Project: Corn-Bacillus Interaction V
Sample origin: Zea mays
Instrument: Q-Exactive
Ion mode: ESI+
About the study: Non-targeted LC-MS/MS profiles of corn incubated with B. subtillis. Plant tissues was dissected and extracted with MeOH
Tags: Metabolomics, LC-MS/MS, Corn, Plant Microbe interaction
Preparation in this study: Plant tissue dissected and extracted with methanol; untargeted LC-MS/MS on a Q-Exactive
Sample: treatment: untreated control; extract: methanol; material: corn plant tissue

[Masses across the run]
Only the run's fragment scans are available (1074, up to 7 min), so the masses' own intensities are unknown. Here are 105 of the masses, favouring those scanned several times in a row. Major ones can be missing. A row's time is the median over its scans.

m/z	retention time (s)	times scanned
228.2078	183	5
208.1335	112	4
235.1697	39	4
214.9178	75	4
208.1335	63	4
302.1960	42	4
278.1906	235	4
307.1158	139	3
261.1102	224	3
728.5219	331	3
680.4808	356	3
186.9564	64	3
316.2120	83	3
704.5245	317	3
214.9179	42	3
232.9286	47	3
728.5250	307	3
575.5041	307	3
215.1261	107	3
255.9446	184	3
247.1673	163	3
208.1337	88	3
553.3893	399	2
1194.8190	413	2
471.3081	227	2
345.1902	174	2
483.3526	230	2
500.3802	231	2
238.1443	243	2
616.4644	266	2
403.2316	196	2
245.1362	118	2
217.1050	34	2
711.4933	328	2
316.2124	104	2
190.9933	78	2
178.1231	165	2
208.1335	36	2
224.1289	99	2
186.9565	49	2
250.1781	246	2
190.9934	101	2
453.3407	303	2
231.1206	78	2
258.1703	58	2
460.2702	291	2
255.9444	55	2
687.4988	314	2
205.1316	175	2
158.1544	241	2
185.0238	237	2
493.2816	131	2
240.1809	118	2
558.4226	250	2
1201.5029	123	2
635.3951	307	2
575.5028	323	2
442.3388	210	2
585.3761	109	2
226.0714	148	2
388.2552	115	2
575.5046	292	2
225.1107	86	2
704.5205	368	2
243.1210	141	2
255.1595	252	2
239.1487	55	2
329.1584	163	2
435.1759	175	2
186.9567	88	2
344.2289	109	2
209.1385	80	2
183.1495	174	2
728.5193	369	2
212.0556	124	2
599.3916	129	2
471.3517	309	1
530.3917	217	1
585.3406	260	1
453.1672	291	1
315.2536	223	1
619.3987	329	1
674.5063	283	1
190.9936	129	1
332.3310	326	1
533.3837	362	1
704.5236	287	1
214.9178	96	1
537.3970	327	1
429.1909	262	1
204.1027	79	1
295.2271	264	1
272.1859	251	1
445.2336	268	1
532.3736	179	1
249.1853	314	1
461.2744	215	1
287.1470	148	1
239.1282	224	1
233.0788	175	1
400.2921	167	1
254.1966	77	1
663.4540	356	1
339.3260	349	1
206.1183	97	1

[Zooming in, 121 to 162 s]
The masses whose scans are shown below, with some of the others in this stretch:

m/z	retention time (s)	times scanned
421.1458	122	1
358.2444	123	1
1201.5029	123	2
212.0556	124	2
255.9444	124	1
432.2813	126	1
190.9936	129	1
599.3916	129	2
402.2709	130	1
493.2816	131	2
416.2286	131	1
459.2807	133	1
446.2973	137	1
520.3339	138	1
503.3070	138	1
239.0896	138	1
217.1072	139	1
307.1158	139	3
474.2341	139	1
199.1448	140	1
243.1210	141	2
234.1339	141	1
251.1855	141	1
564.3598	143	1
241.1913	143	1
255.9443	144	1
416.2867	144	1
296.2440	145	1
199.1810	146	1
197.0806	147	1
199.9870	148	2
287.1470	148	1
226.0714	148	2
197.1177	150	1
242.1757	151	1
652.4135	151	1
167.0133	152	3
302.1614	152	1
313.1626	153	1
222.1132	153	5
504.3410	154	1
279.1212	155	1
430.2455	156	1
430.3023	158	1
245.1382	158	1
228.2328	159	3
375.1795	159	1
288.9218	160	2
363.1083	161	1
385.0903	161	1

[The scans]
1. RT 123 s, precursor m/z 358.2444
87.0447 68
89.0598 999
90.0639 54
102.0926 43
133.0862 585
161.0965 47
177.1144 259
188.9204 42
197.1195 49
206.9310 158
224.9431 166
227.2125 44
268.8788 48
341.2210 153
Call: By mass alone: 89.0598 C4H9O2+, 87.0447 C4H7O2+. Possible markers: 89.0598 (polyethylene glycol unit).

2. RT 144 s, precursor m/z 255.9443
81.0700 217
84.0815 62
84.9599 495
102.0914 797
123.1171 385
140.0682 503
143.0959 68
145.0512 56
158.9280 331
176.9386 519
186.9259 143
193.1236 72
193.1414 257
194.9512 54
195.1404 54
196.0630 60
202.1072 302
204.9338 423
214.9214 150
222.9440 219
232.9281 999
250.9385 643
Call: Reads as inorganic or metal-containing ion. This scan alone may not settle the call. Estimated probability 0.78.

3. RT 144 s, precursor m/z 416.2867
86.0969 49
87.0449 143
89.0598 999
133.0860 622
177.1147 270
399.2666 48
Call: Best ion formula, uncertain: C18H42NO9+. Estimated probability 0.84.
Fragment ions: 177.1147: C11H15NO+•; 133.0860: C6H13O3+; 89.0598: C4H9O2+; 87.0449: C4H7O2+

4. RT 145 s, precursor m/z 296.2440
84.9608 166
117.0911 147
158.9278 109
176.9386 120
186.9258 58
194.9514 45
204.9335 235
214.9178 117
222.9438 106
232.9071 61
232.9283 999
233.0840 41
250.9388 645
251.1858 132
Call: Reads as inorganic or metal-containing ion. This scan alone may not settle the call. Estimated probability 0.75.

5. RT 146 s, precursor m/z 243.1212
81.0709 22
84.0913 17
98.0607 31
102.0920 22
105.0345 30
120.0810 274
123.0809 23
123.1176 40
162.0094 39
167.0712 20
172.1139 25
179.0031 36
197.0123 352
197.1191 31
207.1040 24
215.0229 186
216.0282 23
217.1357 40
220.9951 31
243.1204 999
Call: By mass alone: 120.0810 C8H10N+, 102.0920 C5H12NO+, 98.0607 C5H8NO+, 81.0709 C6H9+. Possible markers: 120.0810 (phenylalanine immonium).

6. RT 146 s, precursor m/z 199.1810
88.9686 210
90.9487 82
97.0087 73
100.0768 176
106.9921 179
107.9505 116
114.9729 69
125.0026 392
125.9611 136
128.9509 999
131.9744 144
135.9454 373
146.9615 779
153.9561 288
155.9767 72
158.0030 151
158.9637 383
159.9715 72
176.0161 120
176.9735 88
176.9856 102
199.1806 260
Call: Best ion formula, uncertain: C11H23N2O+. This spectrum alone may not be enough to confirm it. Much of the strong signal is not assigned to this ion.

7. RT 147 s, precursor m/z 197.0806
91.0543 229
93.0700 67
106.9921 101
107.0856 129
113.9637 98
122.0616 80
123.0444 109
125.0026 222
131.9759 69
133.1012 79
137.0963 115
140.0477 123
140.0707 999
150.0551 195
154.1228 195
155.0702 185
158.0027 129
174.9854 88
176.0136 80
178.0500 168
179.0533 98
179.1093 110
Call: C10H13O4+; most likely C10H12O4 as [M+H]+. No structure assigned. Much of the strong signal is not assigned to this ion.

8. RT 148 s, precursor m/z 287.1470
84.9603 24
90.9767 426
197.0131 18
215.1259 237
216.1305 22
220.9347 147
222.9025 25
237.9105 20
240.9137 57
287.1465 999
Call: Best ion formula, uncertain: C12H24NaO6+.

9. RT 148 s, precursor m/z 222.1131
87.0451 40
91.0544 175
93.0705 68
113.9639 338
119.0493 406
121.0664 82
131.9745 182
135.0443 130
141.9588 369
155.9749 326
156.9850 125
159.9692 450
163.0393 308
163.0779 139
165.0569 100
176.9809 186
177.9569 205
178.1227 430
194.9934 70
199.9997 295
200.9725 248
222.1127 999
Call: Best ion formula, uncertain: C12H16NO3+. Much of the strong signal is not assigned to this ion.

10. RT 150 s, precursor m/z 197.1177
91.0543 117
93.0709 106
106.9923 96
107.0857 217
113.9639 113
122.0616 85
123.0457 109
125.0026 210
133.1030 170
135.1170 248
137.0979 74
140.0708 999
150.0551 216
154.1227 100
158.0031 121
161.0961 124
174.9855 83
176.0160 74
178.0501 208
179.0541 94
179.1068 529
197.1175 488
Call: Composition C11H17O3+; not identified further. Much of the strong signal is not assigned to this ion.

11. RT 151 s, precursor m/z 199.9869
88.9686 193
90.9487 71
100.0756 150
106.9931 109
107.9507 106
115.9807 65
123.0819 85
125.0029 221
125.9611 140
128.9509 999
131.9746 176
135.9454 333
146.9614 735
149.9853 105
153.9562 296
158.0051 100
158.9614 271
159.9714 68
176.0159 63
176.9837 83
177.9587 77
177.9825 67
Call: Reads as inorganic or metal-containing ion. Estimated probability 0.80.

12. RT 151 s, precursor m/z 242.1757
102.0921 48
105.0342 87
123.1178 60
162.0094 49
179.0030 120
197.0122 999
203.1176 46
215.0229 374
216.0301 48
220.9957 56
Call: Best ion formula, uncertain: C13H24NO3+. Much of the strong signal is not assigned to this ion.

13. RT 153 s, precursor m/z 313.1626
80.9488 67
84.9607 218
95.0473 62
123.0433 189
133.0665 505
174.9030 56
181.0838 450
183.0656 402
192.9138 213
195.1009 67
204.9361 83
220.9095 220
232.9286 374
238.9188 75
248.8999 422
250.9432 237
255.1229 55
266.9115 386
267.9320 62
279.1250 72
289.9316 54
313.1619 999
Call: Best ion formula, uncertain: C14H26NaO6+. This scan alone may not settle the call. Much of the strong signal is not assigned to this ion.

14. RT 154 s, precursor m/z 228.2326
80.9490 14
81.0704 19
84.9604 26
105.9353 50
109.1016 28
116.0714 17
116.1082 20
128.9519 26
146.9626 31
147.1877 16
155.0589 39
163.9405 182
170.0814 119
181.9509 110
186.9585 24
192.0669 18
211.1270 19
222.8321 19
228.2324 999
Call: Best ion formula, uncertain: C14H30NO+.

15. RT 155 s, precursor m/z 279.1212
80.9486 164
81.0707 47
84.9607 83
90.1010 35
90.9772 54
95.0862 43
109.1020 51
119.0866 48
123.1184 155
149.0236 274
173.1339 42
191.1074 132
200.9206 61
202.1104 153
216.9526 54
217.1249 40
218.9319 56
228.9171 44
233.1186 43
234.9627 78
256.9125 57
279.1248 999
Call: Best ion formula, uncertain: C15H19O5+. This scan alone may not settle the call.

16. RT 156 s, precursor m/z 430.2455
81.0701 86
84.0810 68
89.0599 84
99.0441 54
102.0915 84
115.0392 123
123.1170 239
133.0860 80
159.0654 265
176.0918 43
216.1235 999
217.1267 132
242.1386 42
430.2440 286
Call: Likely COC(=O)CCC(=O)OCCN1C(C)(C)CC(OC(=O)CCC(=O)OC)CC1(C)C (C21H35NO8, [M+H]+). Estimated probability 0.78.
Candidates for C21H35NO8 [M+H]+, with the chance of each: COC(=O)CCC(=O)OCCN1C(C)(C)CC(OC(=O)CCC(=O)OC)CC1(C)C: 0.78; other: 0.22
Fragment ions: 430.2440: C21H36NO8+ precursor; 242.1386: C12H20NO4+; 216.1235: C10H18NO4+; 176.0918: C7H14NO4+; 159.0654: C7H11O4+; 133.0860: C6H13O3+; 123.1170: C9H15+; 115.0392: C5H7O3+; 102.0915: C5H12NO+; 99.0441: C5H7O2+; 89.0599: C4H9O2+; 84.0810: C5H10N+ tetrahydropyridinium (piperidine type); 81.0701: C6H9+

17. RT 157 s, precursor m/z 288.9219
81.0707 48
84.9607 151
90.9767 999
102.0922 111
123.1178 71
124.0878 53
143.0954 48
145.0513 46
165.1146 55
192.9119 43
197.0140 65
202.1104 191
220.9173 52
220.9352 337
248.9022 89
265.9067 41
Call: Reads as inorganic or metal-containing ion. This scan alone may not settle the call. Estimated probability 0.78.

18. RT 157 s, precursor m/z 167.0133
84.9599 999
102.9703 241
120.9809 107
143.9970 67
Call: Reads as inorganic or metal-containing ion. Estimated probability 0.80.

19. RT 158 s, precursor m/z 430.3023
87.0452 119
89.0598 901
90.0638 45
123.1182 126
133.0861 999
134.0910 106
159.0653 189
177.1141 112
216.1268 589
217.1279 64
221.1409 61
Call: Best ion formula, uncertain: C19H44NO9+. Estimated probability 0.54.
Fragment ions: 177.1141: C11H15NO+•; 159.0653: C7H11O4+; 133.0861: C6H13O3+; 89.0598: C4H9O2+; 87.0452: C4H7O2+

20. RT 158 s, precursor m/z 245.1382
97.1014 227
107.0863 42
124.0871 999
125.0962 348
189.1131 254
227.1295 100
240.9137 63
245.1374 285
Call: Composition C12H21O5+; not identified further. This scan alone may not settle the call.

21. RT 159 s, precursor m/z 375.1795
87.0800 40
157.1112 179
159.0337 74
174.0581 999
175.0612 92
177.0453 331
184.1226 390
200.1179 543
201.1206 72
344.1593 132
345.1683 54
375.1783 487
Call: Best ion formula, uncertain: C17H23N6O4+.

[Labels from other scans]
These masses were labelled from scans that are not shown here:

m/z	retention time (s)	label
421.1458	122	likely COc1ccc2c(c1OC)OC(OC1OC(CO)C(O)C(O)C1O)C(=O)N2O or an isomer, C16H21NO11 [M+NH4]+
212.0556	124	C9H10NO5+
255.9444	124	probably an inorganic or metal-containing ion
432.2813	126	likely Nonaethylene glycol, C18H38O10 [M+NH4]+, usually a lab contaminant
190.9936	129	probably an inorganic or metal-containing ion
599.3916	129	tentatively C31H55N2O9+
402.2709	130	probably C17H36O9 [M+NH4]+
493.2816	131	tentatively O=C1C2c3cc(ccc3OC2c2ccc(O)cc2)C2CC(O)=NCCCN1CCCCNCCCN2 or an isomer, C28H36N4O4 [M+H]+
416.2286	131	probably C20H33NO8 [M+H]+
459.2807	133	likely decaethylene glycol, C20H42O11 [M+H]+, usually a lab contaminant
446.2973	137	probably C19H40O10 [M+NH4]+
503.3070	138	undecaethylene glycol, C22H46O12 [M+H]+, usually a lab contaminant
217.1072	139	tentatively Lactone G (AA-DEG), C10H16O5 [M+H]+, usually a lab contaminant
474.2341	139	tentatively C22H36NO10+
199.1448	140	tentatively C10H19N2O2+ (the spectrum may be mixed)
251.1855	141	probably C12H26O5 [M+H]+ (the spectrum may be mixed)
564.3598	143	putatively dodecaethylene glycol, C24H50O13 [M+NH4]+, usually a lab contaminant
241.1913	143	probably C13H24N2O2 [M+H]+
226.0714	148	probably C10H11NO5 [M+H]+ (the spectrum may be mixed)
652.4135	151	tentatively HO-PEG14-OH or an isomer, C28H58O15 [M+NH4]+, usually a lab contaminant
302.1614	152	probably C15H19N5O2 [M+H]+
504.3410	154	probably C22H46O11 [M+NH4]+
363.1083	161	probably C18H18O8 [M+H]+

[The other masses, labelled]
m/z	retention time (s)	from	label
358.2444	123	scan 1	unassigned
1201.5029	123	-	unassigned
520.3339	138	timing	probably [M+NH4]+ of the molecule that gives 503.3070 (undecaethylene glycol), usually a lab contaminant
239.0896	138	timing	probably [M+Na]+ of the molecule that gives 217.1072 (tentatively Lactone G (AA-DEG)), usually a lab contaminant
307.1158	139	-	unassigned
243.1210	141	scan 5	unassigned
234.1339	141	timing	probably [M+NH4]+ of the molecule that gives 217.1072 (tentatively Lactone G (AA-DEG)), usually a lab contaminant
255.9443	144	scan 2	probably an inorganic or metal-containing ion
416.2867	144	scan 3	tentatively C18H42NO9+
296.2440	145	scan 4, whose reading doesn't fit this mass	unassigned
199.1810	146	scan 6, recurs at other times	tentatively C11H23N2O+ (the spectrum may be mixed) (perhaps background, or a peak's tail)
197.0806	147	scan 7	probably C10H12O4 [M+H]+ (the spectrum may be mixed)
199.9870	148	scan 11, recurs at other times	probably an inorganic or metal-containing ion (perhaps background, or a peak's tail)
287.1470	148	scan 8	tentatively C12H24NaO6+
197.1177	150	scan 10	probably C11H17O3+ (the spectrum may be mixed)
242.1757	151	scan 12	tentatively C13H24NO3+ (the spectrum may be mixed)
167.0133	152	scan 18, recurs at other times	probably an inorganic or metal-containing ion (perhaps background, or a peak's tail)
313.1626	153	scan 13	tentatively C14H26NaO6+ (the spectrum may be mixed)
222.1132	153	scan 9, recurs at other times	tentatively C12H16NO3+ (the spectrum may be mixed) (perhaps background, or a peak's tail)
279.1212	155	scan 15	tentatively C15H19O5+
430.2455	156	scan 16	likely COC(=O)CCC(=O)OCCN1C(C)(C)CC(OC(=O)CCC(=O)OC)CC1(C)C, C21H35NO8 [M+H]+, usually a lab contaminant
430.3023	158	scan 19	tentatively C19H44NO9+
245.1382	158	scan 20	probably C12H21O5+
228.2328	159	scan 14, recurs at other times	tentatively C14H30NO+ (perhaps background, or a peak's tail)
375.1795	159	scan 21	tentatively C17H23N6O4+
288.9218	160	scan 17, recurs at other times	probably an inorganic or metal-containing ion (perhaps background, or a peak's tail)
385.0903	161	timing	probably [M+Na]+ of the molecule that gives 363.1083 (C18H18O8)

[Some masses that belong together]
- At 138 s, 2 masses probably come from one molecule, undecaethylene glycol (C22H46O12), usually a lab contaminant: 503.3070 [M+H]+ and 520.3339 [M+NH4]+.
- At 139 s, 3 masses probably come from one molecule, tentatively Lactone G (AA-DEG) (C10H16O5), usually a lab contaminant: 217.1072 [M+H]+, 239.0896 [M+Na]+ and 234.1339 [M+NH4]+.
- At 161 s, 2 masses probably come from one molecule, C18H18O8: 363.1083 [M+H]+ and 385.0903 [M+Na]+.